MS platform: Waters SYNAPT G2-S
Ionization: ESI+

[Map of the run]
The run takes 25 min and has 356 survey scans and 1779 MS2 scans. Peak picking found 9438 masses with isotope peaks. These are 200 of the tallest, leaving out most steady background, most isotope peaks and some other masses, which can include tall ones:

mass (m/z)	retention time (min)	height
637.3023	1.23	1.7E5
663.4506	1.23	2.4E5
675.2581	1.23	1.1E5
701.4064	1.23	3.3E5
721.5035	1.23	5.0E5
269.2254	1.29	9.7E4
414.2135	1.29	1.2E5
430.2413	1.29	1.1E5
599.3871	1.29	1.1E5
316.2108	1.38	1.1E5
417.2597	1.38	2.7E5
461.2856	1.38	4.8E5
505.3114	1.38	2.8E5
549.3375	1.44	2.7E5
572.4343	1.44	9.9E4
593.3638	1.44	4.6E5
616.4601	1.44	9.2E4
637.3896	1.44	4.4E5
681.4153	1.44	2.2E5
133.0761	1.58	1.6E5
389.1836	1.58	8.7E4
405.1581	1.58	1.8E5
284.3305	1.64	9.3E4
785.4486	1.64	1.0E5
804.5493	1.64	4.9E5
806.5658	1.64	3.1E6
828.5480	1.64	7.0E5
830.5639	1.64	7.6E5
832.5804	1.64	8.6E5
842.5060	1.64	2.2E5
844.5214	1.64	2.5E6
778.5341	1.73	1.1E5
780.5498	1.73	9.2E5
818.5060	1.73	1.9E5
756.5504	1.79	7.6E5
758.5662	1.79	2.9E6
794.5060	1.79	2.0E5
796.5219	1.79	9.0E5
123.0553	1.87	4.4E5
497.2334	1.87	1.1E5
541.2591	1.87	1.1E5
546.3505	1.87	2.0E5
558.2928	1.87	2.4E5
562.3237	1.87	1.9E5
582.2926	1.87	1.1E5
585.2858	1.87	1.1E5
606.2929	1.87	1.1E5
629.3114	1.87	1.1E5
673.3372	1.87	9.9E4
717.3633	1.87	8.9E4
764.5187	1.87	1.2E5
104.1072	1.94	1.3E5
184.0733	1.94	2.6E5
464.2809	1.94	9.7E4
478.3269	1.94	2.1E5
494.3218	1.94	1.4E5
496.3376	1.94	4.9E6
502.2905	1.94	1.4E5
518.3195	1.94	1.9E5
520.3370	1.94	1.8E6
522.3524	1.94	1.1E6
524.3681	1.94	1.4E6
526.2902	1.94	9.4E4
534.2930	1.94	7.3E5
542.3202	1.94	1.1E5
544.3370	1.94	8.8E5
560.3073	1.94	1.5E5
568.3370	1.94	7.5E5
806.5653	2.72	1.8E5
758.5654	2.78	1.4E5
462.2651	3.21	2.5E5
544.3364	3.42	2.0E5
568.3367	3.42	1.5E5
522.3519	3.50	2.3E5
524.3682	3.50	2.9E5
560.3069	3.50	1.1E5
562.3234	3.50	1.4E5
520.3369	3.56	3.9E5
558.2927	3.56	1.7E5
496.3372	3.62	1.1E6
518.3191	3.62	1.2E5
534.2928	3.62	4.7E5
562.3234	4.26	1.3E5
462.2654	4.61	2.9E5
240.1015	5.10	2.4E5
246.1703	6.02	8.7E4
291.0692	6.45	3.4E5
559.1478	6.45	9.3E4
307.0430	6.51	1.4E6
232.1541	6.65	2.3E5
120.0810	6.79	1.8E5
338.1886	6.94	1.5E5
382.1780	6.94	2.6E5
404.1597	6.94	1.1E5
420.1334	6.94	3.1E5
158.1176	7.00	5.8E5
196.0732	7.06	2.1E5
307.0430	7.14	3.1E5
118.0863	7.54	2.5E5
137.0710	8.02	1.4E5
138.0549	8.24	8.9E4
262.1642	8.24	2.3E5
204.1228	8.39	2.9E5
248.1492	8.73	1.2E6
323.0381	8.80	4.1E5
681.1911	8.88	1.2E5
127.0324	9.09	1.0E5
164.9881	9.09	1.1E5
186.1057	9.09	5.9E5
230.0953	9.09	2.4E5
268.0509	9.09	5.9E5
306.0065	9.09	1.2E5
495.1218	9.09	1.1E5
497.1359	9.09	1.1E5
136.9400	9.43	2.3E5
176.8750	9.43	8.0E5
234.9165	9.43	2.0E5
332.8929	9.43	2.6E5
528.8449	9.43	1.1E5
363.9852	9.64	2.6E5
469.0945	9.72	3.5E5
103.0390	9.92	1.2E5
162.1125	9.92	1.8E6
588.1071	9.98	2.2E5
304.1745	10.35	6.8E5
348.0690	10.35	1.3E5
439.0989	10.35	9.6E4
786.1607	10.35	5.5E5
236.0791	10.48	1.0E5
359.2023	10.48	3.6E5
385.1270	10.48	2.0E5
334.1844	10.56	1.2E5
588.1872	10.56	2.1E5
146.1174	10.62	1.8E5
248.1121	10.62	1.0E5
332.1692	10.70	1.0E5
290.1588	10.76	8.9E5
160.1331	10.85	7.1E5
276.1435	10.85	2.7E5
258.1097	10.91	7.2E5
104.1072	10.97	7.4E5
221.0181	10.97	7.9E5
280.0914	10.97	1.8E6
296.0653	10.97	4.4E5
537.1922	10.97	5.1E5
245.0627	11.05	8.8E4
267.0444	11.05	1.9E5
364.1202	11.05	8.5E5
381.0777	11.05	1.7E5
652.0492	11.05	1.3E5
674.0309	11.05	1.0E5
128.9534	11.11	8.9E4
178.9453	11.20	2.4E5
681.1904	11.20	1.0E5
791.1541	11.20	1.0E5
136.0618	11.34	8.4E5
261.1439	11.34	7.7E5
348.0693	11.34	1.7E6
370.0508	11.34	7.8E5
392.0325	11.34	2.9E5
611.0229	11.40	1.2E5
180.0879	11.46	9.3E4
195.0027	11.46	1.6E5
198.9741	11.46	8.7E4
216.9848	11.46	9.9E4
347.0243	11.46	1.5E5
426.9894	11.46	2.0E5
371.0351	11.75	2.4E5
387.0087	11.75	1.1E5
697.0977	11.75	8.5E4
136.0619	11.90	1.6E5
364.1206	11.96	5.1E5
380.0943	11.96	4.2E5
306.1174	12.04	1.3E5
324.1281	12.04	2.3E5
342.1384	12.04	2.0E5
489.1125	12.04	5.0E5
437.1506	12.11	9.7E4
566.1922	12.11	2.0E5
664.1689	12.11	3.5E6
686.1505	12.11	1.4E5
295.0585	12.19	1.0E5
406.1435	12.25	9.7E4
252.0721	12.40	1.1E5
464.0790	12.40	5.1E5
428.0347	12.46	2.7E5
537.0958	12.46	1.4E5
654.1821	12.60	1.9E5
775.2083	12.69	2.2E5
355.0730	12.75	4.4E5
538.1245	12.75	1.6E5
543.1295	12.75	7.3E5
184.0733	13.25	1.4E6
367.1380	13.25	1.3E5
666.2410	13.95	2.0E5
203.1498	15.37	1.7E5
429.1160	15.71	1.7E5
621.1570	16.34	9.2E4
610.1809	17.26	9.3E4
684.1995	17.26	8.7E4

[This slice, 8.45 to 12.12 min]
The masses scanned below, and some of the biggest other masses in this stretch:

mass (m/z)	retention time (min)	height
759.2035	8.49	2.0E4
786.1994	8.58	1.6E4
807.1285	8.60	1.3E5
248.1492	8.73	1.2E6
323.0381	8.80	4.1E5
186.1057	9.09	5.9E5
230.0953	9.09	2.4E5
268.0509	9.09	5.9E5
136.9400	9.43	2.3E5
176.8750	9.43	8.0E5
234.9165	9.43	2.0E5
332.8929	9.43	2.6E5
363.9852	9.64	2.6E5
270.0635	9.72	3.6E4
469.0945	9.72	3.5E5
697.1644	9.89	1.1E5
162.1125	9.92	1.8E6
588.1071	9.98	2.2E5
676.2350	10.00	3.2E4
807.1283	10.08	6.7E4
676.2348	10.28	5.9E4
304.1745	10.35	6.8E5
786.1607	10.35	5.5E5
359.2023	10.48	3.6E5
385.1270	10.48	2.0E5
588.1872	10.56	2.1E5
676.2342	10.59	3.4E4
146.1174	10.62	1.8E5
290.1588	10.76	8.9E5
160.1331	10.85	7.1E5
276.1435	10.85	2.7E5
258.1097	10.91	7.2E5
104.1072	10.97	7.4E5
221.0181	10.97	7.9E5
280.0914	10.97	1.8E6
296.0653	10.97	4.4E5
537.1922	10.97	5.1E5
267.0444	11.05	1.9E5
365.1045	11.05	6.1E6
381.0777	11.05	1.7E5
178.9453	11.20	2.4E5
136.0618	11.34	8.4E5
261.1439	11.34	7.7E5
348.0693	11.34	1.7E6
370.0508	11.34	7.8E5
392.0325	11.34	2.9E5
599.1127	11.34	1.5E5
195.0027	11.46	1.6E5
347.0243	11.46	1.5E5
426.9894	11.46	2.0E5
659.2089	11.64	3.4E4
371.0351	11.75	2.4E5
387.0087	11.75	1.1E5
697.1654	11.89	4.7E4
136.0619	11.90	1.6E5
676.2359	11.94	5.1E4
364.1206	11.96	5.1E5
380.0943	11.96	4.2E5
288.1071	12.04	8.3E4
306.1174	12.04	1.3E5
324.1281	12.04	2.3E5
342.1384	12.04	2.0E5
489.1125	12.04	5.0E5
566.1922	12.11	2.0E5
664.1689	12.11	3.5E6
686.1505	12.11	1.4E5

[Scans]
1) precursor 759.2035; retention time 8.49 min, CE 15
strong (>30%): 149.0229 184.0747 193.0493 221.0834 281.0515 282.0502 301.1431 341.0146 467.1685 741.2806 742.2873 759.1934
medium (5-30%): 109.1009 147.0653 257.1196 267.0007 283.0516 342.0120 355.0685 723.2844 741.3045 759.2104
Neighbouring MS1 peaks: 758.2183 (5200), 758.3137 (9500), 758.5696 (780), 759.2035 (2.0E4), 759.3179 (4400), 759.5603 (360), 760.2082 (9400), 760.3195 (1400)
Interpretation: Fragments with one fitting formula: 147.0653 C6H11O4+, 109.1009 C8H13+.

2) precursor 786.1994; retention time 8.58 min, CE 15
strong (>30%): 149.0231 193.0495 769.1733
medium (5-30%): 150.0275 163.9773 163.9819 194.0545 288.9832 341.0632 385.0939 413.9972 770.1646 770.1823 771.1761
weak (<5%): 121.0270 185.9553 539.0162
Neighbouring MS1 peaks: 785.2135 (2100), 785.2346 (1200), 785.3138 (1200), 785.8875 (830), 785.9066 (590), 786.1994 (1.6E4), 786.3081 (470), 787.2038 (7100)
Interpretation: Likely formula C40H32O16 ([M+NH4]+, ion C40H36NO16+). Confidence 0.80.
Structure candidates for C40H32O16 [M+NH4]+, most likely first:
  O=C1OCCOC(=O)c2ccc(cc2)C(=O)OCCOC(=O)c2ccc(cc2)C(=O)OCCOC(=O)c2ccc(cc2)C(=O)OCCOC(=O)c2ccc1cc2 0.52
  none of these 0.48
Fragment ions:
  163.9819 = C3H2NO7+
  288.9832 = C9H5O11+
  769.1733 = C40H33O16+
  770.1823 = C40H34O16+•

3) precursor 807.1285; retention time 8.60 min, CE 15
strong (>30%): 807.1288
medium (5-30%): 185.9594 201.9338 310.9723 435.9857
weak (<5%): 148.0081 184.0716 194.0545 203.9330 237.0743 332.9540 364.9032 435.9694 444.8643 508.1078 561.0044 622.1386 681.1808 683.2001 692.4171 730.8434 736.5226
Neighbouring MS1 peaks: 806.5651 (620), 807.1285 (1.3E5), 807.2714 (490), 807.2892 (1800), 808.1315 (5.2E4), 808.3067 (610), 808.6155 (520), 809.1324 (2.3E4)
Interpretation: Ion formula probably C40H32KO16+. This ion alone may not settle the call.

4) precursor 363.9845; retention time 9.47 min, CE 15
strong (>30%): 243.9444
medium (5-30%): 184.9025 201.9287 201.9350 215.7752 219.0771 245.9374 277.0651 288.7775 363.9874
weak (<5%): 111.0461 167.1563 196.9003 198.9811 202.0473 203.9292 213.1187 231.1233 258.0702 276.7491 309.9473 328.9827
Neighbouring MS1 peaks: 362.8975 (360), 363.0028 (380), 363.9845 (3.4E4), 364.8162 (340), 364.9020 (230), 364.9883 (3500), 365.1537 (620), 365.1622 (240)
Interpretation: Likely inorganic or metal-containing ion. A better scan would help confirm this. Confidence 0.78.

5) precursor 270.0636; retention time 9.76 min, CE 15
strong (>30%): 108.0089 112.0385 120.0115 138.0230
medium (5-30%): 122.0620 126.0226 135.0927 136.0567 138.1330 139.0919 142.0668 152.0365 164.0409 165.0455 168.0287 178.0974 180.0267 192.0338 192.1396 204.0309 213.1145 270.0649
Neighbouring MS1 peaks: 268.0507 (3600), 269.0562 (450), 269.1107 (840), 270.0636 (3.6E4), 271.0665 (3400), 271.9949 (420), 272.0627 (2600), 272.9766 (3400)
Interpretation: The ion is C8H16NO7S+. A better scan would help confirm this.

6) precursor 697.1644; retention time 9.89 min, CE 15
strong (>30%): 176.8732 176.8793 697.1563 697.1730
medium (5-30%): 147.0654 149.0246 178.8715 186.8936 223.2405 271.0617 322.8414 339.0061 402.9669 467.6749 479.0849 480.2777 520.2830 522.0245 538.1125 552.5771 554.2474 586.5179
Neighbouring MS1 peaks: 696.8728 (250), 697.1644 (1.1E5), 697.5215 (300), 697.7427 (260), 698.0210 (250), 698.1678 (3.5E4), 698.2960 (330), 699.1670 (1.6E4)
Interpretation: Fragments with one fitting formula: 147.0654 C6H11O4+.

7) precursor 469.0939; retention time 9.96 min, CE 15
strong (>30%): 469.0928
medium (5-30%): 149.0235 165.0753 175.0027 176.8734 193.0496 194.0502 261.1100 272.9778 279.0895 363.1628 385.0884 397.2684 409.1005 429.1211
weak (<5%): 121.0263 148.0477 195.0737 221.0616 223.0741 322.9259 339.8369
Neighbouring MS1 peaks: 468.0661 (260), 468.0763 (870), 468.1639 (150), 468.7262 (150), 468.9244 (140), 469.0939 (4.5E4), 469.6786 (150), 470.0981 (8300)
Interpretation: Likely inorganic or metal-containing ion. A better scan would help confirm this. Confidence 0.78.

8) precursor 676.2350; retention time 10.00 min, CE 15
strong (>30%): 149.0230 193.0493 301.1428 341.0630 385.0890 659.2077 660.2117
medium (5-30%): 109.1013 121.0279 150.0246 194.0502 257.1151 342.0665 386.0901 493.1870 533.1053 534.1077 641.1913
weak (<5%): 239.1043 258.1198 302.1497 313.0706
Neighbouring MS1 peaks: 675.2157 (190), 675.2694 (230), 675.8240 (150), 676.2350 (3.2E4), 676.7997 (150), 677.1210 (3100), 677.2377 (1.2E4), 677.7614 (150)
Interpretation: Fragments with one fitting formula: 109.1013 C8H13+.

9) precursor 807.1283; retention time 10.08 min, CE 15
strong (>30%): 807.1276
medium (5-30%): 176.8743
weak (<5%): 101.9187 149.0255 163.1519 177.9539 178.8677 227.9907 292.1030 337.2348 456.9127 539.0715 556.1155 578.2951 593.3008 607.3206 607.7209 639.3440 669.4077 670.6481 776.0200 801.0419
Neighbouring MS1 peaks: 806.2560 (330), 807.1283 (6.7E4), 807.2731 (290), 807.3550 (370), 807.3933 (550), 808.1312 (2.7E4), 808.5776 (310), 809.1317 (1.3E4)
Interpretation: Ion formula probably C40H32KO16+. This ion alone may not settle the call.

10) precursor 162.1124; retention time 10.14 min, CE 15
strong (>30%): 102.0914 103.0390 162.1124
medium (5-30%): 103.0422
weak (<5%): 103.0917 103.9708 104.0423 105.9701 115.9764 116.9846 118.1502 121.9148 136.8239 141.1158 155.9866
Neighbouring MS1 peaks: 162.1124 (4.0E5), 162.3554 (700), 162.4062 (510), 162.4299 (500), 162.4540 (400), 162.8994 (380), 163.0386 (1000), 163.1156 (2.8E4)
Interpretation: The ion is C7H16NO3+. Confidence 0.95. Likely class: Organonitrogen compounds. A better scan would help confirm this.
Fragment ions:
  102.0914 = C5H12NO+
  103.0390 = C4H7O3+
  162.1124 = C7H16NO3+ (precursor)

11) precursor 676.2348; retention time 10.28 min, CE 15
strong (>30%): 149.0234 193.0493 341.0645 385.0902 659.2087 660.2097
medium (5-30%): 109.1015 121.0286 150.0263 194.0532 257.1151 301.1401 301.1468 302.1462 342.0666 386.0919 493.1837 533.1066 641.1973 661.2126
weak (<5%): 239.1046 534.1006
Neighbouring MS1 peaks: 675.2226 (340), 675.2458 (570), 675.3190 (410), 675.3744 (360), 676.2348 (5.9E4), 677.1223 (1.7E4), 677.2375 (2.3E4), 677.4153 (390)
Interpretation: Fragments with one fitting formula: 109.1015 C8H13+. Tentative formulas, best first: C28H42N3O14S+, score 0.14.

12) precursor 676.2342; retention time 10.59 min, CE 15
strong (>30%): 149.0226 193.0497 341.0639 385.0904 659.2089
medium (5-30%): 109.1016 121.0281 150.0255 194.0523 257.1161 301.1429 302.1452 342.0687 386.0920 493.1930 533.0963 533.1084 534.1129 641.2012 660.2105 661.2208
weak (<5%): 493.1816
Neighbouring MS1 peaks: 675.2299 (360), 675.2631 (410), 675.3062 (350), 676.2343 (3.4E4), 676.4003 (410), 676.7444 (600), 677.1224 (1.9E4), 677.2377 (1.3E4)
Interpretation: Precursor loses NH3 to 659.2089. Fragments with one fitting formula: 109.1016 C8H13+.

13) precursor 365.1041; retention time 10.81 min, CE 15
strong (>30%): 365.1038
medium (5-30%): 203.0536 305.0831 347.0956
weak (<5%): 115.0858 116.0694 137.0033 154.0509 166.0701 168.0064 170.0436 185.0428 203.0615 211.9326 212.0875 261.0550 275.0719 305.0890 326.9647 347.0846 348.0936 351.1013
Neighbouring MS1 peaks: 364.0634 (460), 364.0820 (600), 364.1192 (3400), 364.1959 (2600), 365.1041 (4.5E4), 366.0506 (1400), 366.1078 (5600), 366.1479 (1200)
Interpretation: Ion formula probably C12H22NaO11+. A better scan would help confirm this. Confidence 0.84.
Fragment ions:
  185.0428 = C6H10NaO5+
  305.0831 = C10H18NaO9+
  347.0956 = C12H20NaO10+
  365.1038 = C12H22NaO11+ (precursor)

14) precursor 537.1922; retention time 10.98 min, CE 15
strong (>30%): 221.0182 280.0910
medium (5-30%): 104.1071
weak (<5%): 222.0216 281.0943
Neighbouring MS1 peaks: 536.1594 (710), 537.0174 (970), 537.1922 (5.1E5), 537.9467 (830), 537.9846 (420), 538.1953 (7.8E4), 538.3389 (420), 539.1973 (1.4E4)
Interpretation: The ion is C16H40N2NaO12P2+. Confidence 0.97. Likely class: Glycerophospholipids.
Fragment ions:
  104.1071 = C5H14NO+
  280.0910 = C8H20NNaO6P+

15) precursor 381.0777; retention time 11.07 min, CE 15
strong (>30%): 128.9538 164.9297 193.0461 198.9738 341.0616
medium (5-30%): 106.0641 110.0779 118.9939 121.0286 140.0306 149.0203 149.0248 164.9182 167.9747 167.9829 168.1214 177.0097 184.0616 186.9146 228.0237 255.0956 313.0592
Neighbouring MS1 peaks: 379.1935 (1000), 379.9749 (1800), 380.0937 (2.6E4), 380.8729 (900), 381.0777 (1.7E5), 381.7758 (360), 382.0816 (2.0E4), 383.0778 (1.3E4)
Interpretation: Likely inorganic or metal-containing ion. A better scan would help confirm this. Confidence 0.78.

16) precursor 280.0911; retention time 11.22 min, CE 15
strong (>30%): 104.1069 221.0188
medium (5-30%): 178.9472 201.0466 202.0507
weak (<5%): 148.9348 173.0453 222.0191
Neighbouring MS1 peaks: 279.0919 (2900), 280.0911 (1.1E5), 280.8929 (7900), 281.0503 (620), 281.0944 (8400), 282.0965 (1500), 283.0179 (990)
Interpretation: Likely Glycero-3-phosphocholine, C[N+](C)(C)CCOP(=O)([O-])OCC(O)CO (C8H20NO6P, [M+Na]+). Confidence 0.81. Likely class: Glycerophospholipids. This ion alone may not settle the call.
Fragment ions:
  104.1069 = C5H14NO+ choline
  221.0188 = C5H11NaO6P+ from *CCOP(=O)([O-])OCC(O)CO

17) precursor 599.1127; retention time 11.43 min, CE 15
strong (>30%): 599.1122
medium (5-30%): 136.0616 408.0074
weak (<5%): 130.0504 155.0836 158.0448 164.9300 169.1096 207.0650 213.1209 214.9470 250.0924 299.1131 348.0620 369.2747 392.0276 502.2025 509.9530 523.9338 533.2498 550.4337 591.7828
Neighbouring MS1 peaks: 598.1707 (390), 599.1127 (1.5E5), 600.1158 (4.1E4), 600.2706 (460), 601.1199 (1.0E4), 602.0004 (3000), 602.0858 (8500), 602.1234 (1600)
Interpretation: Fragments with one fitting formula: 136.0616 C5H6N5+, 130.0504 C5H8NO3+. Often a marker: 136.0616 (protonated adenine); isomers are possible.

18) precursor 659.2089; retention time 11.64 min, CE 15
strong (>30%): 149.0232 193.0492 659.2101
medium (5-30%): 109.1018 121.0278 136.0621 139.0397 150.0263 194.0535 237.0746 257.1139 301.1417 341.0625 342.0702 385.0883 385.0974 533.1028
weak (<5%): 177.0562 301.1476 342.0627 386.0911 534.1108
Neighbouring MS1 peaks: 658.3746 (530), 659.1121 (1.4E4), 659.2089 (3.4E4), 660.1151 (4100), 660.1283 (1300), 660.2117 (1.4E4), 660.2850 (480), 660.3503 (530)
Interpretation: Fragments with one fitting formula: 139.0397 C7H7O3+, 109.1018 C8H13+.

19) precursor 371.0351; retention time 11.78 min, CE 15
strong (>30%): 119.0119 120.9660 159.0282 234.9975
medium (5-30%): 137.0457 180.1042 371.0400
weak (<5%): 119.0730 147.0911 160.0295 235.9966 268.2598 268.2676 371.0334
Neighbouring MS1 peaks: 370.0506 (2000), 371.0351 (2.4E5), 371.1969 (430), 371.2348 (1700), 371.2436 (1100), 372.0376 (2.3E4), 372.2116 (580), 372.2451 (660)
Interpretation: The ion is C10H13N4NaO8P+. Confidence 1.00. Likely class: Purine nucleotides.
Fragment ions:
  137.0457 = C5H5N4O+
  147.0911 = C9H11N2+
  234.9975 = C5H9NaO7P+
  371.0334 = C10H13N4NaO8P+ (precursor)
  371.0400 = C10H13N4NaO8P+ (precursor)

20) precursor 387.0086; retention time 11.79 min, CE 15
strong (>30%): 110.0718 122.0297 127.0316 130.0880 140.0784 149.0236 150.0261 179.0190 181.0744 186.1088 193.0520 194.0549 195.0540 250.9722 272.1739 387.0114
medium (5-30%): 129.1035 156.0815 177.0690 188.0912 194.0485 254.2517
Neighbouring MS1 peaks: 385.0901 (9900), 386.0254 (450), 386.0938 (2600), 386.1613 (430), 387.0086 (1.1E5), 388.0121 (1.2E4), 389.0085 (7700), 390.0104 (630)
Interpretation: Comes out with scan 19, and together they fit one molecule, C10H13N4O8P, as [M+Na]+ there and [M+K]+ here. From this scan alone: Fragments with one fitting formula: 156.0815 C11H10N+.

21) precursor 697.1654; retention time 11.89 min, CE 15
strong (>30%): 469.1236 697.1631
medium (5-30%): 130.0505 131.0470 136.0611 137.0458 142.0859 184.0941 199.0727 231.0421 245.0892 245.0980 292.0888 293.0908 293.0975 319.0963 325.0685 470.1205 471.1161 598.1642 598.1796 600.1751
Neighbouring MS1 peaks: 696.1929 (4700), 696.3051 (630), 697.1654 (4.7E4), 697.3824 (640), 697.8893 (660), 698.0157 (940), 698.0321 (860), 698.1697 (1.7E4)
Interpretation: Fragments with one fitting formula: 137.0458 C5H5N4O+, 130.0505 C5H8NO3+.

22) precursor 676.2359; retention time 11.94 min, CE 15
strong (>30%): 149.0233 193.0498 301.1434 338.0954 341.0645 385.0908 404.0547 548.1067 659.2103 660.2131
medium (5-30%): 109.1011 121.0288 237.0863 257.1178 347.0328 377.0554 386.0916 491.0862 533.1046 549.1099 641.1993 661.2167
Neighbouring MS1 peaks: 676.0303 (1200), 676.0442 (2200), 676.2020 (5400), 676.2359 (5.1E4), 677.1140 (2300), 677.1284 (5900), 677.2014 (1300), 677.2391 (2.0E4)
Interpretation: The ion is best explained as C29H35FN7O11+.
Fragment ions:
  109.1011 = C8H13+
  237.0863 = C11H13N2O4+
  533.1046 = C21H18FN6O10+
  548.1067 = C22H19FN5O11+
  641.1993 = C29H30FN6O10+
  659.2103 = C29H32FN6O11+

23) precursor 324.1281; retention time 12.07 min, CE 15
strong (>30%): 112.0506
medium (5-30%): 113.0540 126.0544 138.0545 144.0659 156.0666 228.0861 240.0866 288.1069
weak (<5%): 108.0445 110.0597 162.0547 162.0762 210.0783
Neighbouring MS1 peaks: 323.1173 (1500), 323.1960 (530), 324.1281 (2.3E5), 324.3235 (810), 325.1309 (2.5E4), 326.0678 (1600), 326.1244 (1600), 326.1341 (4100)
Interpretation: Ion formula probably C12H22NO9+. This ion alone may not settle the call.

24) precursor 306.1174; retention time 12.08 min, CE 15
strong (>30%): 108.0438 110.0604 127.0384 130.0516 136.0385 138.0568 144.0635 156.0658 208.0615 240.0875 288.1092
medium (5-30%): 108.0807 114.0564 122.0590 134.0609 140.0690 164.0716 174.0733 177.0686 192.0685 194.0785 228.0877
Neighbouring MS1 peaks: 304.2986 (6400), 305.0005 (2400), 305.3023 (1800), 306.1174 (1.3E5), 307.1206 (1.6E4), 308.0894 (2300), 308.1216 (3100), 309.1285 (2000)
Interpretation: Appears at about the same time as scan 23, and the two masses fit one molecule, C12H21NO9, as [M+H]+ there and [M+H-H2O]+ here. The ion is then C12H20NO8+.

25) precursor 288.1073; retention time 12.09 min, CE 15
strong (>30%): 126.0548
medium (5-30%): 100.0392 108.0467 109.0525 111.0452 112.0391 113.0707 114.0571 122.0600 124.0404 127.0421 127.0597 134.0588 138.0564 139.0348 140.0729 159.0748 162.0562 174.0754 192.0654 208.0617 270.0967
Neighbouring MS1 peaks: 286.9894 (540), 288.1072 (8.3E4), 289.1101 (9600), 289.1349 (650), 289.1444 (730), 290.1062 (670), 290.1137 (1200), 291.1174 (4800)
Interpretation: Appears at about the same time as scan 23, and together they fit one molecule, C12H21NO9, as [M+H]+ there and [M+H-2H2O]+ here. So this ion is probably C12H18NO7+.
Fragment ions:
  100.0392 = C4H6NO2+
  112.0391 = C5H6NO2+
  122.0600 = C7H8NO+
  126.0548 = C6H8NO2+
  174.0754 = C7H12NO4+
  192.0654 = C10H10NO3+
  270.0967 = C12H16NO6+

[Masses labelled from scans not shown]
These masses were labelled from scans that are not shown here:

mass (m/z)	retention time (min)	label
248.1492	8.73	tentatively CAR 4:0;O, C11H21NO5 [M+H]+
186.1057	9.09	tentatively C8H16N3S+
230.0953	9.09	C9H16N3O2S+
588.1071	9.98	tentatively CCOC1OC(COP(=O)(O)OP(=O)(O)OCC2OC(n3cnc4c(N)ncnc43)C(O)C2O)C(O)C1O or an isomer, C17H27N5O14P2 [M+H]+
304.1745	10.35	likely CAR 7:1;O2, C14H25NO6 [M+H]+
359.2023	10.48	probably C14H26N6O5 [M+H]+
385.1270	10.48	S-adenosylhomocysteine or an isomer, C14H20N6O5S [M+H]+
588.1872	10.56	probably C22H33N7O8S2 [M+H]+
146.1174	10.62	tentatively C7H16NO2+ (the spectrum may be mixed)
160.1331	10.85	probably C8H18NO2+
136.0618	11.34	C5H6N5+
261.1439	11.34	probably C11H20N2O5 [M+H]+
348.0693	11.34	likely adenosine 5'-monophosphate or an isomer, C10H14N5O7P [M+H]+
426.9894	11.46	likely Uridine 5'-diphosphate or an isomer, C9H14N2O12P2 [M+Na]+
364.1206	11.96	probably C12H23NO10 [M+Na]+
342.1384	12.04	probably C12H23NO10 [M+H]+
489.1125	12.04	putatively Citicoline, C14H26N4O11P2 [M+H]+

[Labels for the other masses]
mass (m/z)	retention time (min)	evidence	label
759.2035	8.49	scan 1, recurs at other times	no label (perhaps background, or a peak's tail)
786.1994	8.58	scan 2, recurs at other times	probably C40H32O16 [M+NH4]+ (perhaps background, or a peak's tail)
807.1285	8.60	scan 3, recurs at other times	tentatively C40H32KO16+ (perhaps background, or a peak's tail)
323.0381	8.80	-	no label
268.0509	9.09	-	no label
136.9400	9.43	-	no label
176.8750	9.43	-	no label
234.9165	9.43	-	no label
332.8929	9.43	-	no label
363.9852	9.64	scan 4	probably an inorganic or metal-containing ion
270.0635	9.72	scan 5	probably C8H16NO7S+
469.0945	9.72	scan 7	probably an inorganic or metal-containing ion
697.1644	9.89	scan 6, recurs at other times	no label (perhaps background, or a peak's tail)
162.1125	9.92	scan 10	probably C7H16NO3+
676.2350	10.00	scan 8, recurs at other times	no label (perhaps background, or a peak's tail)
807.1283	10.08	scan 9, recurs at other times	tentatively C40H32KO16+ (perhaps background, or a peak's tail)
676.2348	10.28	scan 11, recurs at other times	no label (perhaps background, or a peak's tail)
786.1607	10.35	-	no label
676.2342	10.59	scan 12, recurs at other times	no label (perhaps background, or a peak's tail)
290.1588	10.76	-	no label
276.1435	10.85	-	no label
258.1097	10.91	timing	probably [M+H]+ of the molecule that gives 280.0914 (likely Glycero-3-phosphocholine)
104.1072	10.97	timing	probably an in-source fragment of the molecule that gives 280.0914 (likely Glycero-3-phosphocholine)
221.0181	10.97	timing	probably an in-source fragment of the molecule that gives 280.0914 (likely Glycero-3-phosphocholine)
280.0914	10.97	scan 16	likely Glycero-3-phosphocholine, C8H20NO6P [M+Na]+
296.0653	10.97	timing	probably [M+K]+ of the molecule that gives 280.0914 (likely Glycero-3-phosphocholine)
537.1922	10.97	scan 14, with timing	probably [2M+Na]+ of the molecule that gives 280.0914 (likely Glycero-3-phosphocholine)
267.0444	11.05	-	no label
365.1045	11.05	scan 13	tentatively C12H22NaO11+
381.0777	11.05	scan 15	probably an inorganic or metal-containing ion
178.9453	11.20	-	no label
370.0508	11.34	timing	probably [M+Na]+ of the molecule that gives 348.0693 (likely adenosine 5'-monophosphate or an isomer)
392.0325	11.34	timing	probably [M+2Na-H]+ of the molecule that gives 348.0693 (likely adenosine 5'-monophosphate or an isomer)
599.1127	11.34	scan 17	no label
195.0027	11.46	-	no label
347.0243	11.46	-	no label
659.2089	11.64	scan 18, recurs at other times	no label (perhaps background, or a peak's tail)
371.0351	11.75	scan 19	C10H13N4NaO8P+
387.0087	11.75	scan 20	no label
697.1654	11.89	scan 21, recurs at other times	no label (perhaps background, or a peak's tail)
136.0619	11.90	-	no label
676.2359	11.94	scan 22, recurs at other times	C29H35FN7O11+ (perhaps background, or a peak's tail)
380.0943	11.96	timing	probably [M+K]+ of the molecule that gives 364.1206 (C12H23NO10)
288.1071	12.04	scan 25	tentatively C12H18NO7+
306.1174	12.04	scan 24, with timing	probably [M+H-2H2O]+ of the molecule that gives 342.1384 (C12H23NO10)
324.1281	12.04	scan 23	tentatively C12H22NO9+
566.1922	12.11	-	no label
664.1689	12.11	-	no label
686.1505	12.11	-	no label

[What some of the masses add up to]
- At 10.97 min, 6 masses probably come from one molecule, likely Glycero-3-phosphocholine (C8H20NO6P): 280.0914 [M+Na]+, 258.1097 [M+H]+, 296.0653 [M+K]+, 537.1922 [2M+Na]+, 104.1072 fragment and 221.0181 fragment.
- At 11.34 min, 3 masses probably come from one molecule, likely adenosine 5'-monophosphate or an isomer (C10H14N5O7P): 348.0693 [M+H]+, 370.0508 [M+Na]+ and 392.0325 [M+2Na-H]+.
- At 11.96 min, 2 masses probably come from one molecule, C12H23NO10: 364.1206 [M+Na]+ and 380.0943 [M+K]+.
- At 12.04 min, 2 masses probably come from one molecule, C12H23NO10: 342.1384 [M+H]+ and 306.1174 [M+H-2H2O]+.